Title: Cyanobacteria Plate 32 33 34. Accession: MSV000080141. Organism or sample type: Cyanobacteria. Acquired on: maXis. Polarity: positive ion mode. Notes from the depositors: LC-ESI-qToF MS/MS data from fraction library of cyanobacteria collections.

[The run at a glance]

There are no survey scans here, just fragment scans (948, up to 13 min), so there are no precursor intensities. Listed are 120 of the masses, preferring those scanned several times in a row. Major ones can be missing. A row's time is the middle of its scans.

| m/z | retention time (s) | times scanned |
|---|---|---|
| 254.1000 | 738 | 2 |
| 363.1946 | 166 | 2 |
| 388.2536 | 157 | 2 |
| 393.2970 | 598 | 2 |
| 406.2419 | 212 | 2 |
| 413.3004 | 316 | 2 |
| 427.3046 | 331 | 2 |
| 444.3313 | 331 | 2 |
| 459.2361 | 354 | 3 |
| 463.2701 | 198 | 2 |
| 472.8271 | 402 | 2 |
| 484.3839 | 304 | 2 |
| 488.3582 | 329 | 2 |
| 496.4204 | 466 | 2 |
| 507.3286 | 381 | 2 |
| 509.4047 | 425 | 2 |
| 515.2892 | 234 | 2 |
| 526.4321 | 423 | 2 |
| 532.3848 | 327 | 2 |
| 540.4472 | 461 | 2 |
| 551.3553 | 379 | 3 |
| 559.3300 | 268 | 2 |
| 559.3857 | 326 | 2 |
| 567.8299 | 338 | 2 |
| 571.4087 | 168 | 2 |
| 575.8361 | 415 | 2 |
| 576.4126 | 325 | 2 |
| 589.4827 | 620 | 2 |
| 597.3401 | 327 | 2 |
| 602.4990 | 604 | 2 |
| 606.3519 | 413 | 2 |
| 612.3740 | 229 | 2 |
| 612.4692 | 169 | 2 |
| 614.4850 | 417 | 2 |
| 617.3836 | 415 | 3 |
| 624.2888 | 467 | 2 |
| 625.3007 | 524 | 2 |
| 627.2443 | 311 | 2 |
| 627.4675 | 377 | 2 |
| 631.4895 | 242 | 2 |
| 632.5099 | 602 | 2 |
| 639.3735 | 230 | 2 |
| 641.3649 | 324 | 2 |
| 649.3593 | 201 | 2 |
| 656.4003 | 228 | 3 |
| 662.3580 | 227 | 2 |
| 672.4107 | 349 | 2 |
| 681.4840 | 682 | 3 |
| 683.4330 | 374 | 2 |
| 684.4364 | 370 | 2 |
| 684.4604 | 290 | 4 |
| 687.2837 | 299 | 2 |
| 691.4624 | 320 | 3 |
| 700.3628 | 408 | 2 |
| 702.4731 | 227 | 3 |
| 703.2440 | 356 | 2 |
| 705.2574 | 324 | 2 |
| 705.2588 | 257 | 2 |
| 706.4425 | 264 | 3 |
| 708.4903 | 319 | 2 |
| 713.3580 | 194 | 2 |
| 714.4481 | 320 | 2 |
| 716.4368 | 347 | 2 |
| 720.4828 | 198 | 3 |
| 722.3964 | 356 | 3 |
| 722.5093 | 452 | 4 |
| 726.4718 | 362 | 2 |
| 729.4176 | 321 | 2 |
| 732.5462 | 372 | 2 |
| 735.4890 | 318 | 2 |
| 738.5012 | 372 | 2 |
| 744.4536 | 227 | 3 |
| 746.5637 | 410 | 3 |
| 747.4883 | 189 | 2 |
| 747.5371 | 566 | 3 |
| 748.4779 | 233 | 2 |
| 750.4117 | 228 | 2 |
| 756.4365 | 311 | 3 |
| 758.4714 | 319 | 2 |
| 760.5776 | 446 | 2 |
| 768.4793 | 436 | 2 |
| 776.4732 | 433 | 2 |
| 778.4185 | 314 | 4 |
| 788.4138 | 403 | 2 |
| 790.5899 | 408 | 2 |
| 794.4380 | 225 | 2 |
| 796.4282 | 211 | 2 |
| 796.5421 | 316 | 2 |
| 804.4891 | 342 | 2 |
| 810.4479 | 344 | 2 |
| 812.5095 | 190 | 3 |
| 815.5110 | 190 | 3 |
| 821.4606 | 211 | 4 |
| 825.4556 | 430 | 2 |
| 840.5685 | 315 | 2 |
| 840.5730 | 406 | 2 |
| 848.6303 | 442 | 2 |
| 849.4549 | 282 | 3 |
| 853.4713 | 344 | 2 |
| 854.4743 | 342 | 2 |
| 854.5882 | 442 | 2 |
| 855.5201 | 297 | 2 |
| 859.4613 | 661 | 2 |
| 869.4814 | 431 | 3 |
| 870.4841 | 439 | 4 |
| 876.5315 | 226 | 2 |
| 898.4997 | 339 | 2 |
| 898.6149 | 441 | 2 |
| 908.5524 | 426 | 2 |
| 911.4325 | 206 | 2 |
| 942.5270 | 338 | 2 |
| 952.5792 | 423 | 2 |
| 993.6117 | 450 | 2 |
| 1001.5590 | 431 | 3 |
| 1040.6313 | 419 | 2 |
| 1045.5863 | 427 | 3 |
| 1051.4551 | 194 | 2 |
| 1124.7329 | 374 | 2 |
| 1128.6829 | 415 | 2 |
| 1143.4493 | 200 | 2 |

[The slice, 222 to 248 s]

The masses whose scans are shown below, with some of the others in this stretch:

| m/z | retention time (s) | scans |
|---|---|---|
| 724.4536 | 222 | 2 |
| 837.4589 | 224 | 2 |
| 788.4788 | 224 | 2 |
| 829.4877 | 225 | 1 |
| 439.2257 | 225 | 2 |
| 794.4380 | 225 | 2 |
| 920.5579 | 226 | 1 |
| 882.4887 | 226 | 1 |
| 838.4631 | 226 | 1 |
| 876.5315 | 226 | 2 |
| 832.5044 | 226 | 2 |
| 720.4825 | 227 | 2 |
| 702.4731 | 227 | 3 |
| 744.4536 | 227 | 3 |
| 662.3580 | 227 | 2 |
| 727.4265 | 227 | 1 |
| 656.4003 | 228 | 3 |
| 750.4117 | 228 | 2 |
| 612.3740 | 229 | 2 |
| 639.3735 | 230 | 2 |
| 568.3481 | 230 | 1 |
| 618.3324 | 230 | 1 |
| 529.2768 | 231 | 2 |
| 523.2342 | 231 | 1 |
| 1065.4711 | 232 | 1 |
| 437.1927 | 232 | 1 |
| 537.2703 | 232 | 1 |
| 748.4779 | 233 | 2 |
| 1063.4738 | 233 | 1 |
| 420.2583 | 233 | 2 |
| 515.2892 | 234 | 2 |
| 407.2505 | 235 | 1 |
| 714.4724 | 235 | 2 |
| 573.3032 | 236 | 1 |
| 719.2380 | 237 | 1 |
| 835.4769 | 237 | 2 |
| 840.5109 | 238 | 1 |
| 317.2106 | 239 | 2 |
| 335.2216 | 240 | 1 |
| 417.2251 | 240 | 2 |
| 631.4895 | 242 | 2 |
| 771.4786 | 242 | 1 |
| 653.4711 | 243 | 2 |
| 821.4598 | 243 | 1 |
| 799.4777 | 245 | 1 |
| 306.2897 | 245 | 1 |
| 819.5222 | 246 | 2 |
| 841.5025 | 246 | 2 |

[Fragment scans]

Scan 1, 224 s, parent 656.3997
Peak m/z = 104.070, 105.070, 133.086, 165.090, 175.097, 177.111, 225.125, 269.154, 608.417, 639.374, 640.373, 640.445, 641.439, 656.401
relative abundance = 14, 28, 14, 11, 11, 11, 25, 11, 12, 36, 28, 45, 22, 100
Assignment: Precursor loses NH3 to 639.374. Fragments with one fitting formula: 105.070 C8H9+, 104.070 C4H10NO2+.

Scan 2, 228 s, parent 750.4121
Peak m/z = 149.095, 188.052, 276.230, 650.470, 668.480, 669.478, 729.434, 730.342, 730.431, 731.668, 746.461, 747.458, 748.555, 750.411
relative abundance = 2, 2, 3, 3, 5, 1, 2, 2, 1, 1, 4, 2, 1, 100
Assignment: Not annotated.

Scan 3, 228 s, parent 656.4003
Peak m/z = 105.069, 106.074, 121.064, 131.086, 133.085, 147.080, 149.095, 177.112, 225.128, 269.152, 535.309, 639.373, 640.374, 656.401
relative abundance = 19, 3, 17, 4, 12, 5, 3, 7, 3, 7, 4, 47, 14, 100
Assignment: Precursor loses NH3 to 639.373. Fragments with one fitting formula: 131.086 C10H11+, 105.069 C8H9+.

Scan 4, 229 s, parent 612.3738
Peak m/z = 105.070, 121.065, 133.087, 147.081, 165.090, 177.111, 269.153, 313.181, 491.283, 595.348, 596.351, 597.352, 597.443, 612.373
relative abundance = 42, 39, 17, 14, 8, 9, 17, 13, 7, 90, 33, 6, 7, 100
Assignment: Candidate ion formulas, none certain: C32H54NO10+, score 0.57. Top candidate: [M+NH4]+ of C32H50O10. Assuming C32H54NO10+: peaks explained: 595.348 C32H51O10+, 491.283 C24H43O10+, 313.181 C20H25O3+, 269.153 C18H21O2+, 177.111 C8H17O4+, 165.090 C10H13O2+, 147.081 C10H11O+, 133.087 C6H13O3+, 121.065 C8H9O+, 105.070 C8H9+. Precursor loses NH3 to 595.348.

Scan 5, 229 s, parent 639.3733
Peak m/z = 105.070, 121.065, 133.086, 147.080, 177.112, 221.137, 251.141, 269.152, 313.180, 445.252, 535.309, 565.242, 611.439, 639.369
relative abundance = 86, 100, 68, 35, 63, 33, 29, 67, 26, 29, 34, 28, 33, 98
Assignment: Fragments with one fitting formula: 121.065 C8H9O+, 105.070 C8H9+.

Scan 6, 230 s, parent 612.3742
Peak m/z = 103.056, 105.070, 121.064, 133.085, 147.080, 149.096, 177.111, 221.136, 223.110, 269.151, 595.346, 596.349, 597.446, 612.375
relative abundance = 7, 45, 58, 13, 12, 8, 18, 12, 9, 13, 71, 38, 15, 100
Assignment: Precursor loses NH3 to 595.346. Fragments with one fitting formula: 105.070 C8H9+.

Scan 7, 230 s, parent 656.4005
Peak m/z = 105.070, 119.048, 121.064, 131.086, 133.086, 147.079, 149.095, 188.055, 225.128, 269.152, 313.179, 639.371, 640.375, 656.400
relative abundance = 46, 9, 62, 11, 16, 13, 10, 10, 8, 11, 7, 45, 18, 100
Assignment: Precursor loses NH3 to 639.371. Fragments with one fitting formula: 131.086 C10H11+, 105.070 C8H9+.

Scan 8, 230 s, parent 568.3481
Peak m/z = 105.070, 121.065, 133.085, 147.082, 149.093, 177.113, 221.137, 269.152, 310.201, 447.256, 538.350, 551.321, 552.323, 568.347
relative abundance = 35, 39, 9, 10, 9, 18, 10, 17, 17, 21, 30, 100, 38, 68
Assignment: Candidate ion formulas, none certain: C28H51NNaO9+, score 0.18. Precursor loses NH3 to 551.321. Fragments with one fitting formula: 105.070 C8H9+.

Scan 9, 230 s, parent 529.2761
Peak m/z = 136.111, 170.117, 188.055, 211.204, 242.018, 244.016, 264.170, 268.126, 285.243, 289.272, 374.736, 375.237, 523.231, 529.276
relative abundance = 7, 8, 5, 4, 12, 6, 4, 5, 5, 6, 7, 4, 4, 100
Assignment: Fragments with one fitting formula: 136.111 C9H14N+.

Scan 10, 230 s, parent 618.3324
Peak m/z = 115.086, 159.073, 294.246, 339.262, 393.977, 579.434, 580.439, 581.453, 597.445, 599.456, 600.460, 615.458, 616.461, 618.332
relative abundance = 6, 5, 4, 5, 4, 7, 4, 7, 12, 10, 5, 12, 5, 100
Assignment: Fragments with one fitting formula: 115.086 C5H11N2O+.

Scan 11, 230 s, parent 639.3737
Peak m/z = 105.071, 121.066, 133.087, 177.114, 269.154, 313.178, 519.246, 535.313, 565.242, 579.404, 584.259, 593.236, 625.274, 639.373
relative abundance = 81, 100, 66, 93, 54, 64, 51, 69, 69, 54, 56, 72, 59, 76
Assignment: Fragments with one fitting formula: 105.071 C8H9+.

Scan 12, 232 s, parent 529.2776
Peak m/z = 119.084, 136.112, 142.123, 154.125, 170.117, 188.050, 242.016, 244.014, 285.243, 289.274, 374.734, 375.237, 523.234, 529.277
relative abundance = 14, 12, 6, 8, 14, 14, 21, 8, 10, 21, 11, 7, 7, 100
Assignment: Fragments with one fitting formula: 136.112 C9H14N+.

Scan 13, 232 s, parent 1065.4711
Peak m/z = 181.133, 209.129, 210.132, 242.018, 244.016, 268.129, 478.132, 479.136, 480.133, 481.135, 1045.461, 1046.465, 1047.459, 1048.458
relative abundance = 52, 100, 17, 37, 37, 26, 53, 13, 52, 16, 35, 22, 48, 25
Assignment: Precursor loses H2O to 1047.459, HF to 1045.461.

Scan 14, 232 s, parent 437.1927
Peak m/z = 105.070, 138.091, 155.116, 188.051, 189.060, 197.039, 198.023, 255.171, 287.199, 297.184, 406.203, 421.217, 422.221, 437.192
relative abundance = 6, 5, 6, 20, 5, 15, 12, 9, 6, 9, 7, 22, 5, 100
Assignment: Best ion formula, uncertain: C24H30NaO6+. This scan alone may not settle the call.

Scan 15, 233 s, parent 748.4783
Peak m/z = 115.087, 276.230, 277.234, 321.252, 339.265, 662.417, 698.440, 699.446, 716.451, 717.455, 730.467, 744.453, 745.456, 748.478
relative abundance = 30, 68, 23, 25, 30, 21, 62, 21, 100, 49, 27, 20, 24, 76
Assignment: Precursor loses H2O to 730.467, CH4O to 716.451. Fragments with one fitting formula: 115.087 C5H11N2O+.

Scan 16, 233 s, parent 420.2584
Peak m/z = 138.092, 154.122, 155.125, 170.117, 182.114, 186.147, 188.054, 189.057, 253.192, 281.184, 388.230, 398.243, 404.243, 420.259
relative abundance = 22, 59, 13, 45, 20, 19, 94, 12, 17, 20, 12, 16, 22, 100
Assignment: Precursor loses CH4O to 388.230.

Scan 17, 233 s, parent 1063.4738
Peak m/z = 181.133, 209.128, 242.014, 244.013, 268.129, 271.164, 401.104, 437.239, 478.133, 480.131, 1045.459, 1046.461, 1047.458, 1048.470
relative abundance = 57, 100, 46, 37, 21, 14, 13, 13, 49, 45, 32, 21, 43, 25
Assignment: Precursor loses H2O to 1045.459.

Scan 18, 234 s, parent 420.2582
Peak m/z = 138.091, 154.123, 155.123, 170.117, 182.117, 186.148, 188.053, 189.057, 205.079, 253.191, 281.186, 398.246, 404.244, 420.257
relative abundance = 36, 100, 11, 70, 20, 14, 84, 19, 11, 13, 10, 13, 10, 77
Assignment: Not annotated.

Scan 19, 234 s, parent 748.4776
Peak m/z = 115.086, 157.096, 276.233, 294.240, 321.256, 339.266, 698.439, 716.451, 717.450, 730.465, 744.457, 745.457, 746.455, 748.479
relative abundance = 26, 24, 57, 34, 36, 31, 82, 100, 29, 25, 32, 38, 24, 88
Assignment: Precursor loses H2O to 730.465, CH4O to 716.451. Fragments with one fitting formula: 115.086 C5H11N2O+.

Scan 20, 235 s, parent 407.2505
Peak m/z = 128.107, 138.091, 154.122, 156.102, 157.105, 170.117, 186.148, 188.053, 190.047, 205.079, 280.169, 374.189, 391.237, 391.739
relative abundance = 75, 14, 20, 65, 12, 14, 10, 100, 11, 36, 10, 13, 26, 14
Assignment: Fragments with one fitting formula: 128.107 C7H14NO+.

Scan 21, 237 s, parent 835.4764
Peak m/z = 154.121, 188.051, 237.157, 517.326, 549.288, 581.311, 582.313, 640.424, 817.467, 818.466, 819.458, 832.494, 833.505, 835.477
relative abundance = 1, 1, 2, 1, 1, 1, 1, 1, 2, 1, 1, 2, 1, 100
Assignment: C43H68N6NaO7S+; most likely C43H68N6O7S as [M+Na]+. No structure assigned. Class: Peptidomimetics. Another ion of the same compound would help confirm this.
Assigned peaks: 154.121 = C7H17NNaO+; 237.157 = C11H22N2NaO2+; 817.467 = C43H66N6NaO6S+; 819.458 = C43H66N5NaO7S+•; 835.477 = precursor

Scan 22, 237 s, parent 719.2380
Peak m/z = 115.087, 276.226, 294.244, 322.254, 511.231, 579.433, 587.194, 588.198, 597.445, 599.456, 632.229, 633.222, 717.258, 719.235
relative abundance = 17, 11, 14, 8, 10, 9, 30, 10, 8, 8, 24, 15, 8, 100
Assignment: Precursor loses C5H8O4 to 587.194. Fragments with one fitting formula: 115.087 C5H11N2O+.

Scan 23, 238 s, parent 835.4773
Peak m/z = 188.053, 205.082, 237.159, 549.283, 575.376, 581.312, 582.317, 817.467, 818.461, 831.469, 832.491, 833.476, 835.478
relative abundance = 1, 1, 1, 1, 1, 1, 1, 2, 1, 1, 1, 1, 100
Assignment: C43H68N6NaO7S+; most likely C43H68N6O7S as [M+Na]+. No structure assigned. Another ion of the same compound would help confirm this.
Assigned peaks: 237.159 = C13H21N2O2+; 817.467 = C43H66N6NaO6S+

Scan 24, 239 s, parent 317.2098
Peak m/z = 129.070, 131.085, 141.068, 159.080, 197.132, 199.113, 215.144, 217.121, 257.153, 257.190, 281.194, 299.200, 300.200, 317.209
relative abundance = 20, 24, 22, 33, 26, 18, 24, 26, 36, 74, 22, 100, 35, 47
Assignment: Best ion formula, uncertain: C20H29O3+.
Chance of each structure for C20H28O3 [M+H]+: Gestronol, CC(=O)C1(O)CCC2C3CCC4=CC(=O)CCC4C3CCC21C: 0.23; CC(=O)C1C(O)CC2C3CCC4=CC(=O)CC4(C)C3CCC21C: 0.06; none of these: 0.71
Assigned peaks: 129.070 = C10H9+; 131.085 = C10H11+; 159.080 = C11H11O+; 197.132 = C15H17+; 199.113 = C14H15O+; 217.121 = C14H17O2+; 257.153 = C17H21O2+; 257.190 = C18H25O+; 299.200 = C20H27O2+; 317.209 = precursor

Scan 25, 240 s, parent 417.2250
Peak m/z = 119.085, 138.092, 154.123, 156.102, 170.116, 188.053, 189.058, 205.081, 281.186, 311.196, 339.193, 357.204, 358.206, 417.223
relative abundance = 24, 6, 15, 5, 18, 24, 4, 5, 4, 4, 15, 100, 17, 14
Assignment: C22H34NaO6+; most likely C22H34O6 as [M+Na]+. No structure assigned.
Assigned peaks: 119.085 = C9H11+; 281.186 = C18H26NaO+; 339.193 = C20H28NaO3+; 357.204 = C20H30NaO4+

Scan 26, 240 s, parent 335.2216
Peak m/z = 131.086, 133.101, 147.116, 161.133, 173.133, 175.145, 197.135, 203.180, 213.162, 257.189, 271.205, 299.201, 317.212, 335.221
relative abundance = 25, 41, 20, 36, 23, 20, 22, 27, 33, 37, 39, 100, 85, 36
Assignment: Ion formula C20H31O4+; adduct and structure open.
Assigned peaks: 131.086 = C10H11+; 133.101 = C10H13+; 147.116 = C11H15+; 161.133 = C12H17+; 173.133 = C13H17+; 203.180 = C15H23+; 213.162 = C16H21+; 257.189 = C18H25O+; 271.205 = C19H27O+; 299.201 = C20H27O2+; 317.212 = C20H29O3+; 335.221 = precursor

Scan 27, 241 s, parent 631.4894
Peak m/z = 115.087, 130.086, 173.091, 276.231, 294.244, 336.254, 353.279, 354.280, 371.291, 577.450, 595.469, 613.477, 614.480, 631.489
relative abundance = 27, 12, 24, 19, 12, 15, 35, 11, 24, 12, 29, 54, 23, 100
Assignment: C34H67N2O8+; most likely C34H66N2O8 as [M+H]+. No structure assigned.
Assigned peaks: 115.087 = C5H11N2O+; 130.086 = C6H12NO2+; 173.091 = C7H13N2O3+; 276.231 = C18H30NO+; 294.244 = C18H32NO2+; 336.254 = C20H34NO3+; 353.279 = C20H37N2O3+; 371.291 = C20H39N2O4+; 595.469 = C34H63N2O6+; 613.477 = C34H65N2O7+; 631.489 = precursor

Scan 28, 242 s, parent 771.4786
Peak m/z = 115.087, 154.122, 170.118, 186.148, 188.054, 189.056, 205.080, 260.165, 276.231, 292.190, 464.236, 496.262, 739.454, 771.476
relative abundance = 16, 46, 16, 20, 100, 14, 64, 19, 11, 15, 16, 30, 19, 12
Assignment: C41H67N6O6S+; most likely C41H66N6O6S as [M+H]+. No structure assigned. Class: Peptidomimetics.
Assigned peaks: 115.087 = C5H11N2O+; 154.122 = C9H16NO+; 170.118 = C9H16NO2+; 186.148 = C10H20NO2+; 205.080 = C11H13N2S+; 260.165 = C16H22NO2+; 276.231 = C18H30NO+; 292.190 = C17H26NO3+; 464.236 = C27H34N3O2S+; 496.262 = C28H38N3O3S+; 739.454 = C40H63N6O5S+; 771.476 = precursor

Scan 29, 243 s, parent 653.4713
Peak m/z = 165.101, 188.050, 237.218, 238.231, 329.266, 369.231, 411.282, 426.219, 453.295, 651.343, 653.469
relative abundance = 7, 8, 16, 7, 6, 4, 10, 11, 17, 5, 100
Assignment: Comes out with scan 27, and the two masses fit one molecule, C34H66N2O8, as [M+H]+ there and [M+Na]+ here. The ion is then C34H66N2NaO8+.
Assigned peaks: 237.218 = C14H30NaO+; 411.282 = C20H40N2NaO5+; 453.295 = C22H42N2NaO6+; 653.469 = precursor

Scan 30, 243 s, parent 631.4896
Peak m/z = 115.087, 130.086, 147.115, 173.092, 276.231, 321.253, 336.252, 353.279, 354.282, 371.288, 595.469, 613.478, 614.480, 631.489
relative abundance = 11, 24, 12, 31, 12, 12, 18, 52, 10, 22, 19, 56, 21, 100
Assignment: C34H67N2O8+; most likely C34H66N2O8 as [M+H]+. No structure assigned.
Assigned peaks: 115.087 = C5H11N2O+; 130.086 = C6H12NO2+; 173.092 = C7H13N2O3+; 276.231 = C18H30NO+; 321.253 = C19H33N2O2+; 336.252 = C20H34NO3+; 353.279 = C20H37N2O3+; 371.288 = C20H39N2O4+; 595.469 = C34H63N2O6+; 613.478 = C34H65N2O7+; 631.489 = precursor

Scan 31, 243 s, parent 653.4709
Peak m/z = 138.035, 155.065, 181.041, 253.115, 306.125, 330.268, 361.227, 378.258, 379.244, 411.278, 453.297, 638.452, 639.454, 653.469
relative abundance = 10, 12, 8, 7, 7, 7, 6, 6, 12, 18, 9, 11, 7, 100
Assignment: Appears at about the same time as scan 27, and the two masses fit one molecule, C34H66N2O8, as [M+H]+ there and [M+Na]+ here. That would make the ion C34H66N2NaO8+.
Assigned peaks: 155.065 = C3H11N2O5+; 253.115 = C10H18N2NaO4+; 330.268 = C21H34N2O+•; 639.454 = C33H64N2NaO8+; 653.469 = precursor

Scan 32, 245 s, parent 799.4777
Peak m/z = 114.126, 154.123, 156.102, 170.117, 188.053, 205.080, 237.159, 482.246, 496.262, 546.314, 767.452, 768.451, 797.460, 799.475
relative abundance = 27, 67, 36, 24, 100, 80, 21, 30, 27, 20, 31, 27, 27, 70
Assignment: Precursor loses CH4O to 767.452. Fragments with one fitting formula: 156.102 C8H14NO2+, 154.123 C9H16NO+.

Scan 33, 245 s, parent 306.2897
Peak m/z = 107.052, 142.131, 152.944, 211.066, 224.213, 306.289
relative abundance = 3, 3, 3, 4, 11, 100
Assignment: Best ion formula, uncertain: C19H36N3+.

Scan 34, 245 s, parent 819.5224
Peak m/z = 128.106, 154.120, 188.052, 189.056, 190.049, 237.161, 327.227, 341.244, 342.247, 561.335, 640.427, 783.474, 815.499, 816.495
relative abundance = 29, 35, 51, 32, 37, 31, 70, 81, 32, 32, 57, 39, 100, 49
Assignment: Unknown.

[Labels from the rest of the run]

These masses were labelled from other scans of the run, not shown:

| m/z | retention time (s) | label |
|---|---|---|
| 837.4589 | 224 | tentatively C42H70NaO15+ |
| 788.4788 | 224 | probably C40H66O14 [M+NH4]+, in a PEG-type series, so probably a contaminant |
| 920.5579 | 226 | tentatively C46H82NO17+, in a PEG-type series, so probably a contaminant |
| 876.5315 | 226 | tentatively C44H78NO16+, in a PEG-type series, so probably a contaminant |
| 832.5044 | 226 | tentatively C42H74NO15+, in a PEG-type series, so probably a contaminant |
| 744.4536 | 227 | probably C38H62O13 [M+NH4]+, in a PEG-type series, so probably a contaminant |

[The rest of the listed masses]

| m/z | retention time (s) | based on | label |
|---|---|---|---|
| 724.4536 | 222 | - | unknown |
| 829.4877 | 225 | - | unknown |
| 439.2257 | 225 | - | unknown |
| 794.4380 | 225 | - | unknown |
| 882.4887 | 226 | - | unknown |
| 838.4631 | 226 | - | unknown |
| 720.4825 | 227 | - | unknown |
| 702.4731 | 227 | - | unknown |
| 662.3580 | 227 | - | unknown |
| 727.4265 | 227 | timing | probably [M+H]+ of the molecule that gives 744.4536 (C38H62O13), in a PEG-type series, so probably a contaminant |
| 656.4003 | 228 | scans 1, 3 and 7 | unknown |
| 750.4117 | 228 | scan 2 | unknown |
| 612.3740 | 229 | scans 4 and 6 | unknown |
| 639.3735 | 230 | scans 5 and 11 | unknown |
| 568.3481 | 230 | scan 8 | unknown |
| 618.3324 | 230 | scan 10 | unknown |
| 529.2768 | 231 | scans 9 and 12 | unknown |
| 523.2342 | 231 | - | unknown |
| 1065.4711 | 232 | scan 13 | unknown |
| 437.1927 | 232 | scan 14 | tentatively C24H30NaO6+ |
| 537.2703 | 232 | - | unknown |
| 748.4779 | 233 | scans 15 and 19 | unknown |
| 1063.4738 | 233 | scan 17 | unknown |
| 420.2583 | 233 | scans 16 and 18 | unknown |
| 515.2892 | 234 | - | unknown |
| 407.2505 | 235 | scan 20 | unknown |
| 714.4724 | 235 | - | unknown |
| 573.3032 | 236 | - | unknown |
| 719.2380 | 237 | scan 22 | unknown |
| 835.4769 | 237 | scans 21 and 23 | probably C43H68N6O7S [M+Na]+ |
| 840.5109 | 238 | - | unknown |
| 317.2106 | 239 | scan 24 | tentatively C20H29O3+ |
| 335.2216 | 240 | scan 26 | C20H31O4+ |
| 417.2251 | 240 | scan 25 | probably C22H34O6 [M+Na]+ |
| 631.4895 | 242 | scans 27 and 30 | probably C34H66N2O8 [M+H]+ |
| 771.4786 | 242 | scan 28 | probably C41H66N6O6S [M+H]+ |
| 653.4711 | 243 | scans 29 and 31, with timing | probably [M+Na]+ of the molecule that gives 631.4895 (C34H66N2O8) |
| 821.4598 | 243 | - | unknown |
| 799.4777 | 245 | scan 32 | unknown |
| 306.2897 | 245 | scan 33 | tentatively C19H36N3+ |
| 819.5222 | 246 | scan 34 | unknown |
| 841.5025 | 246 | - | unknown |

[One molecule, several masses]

- At 227 s, 2 masses probably come from one molecule, C38H62O13, in a PEG-type series, so probably a contaminant: 744.4536 [M+NH4]+ and 727.4265 [M+H]+.
- At 242 s, 2 masses probably come from one molecule, C34H66N2O8: 631.4895 [M+H]+ and 653.4711 [M+Na]+.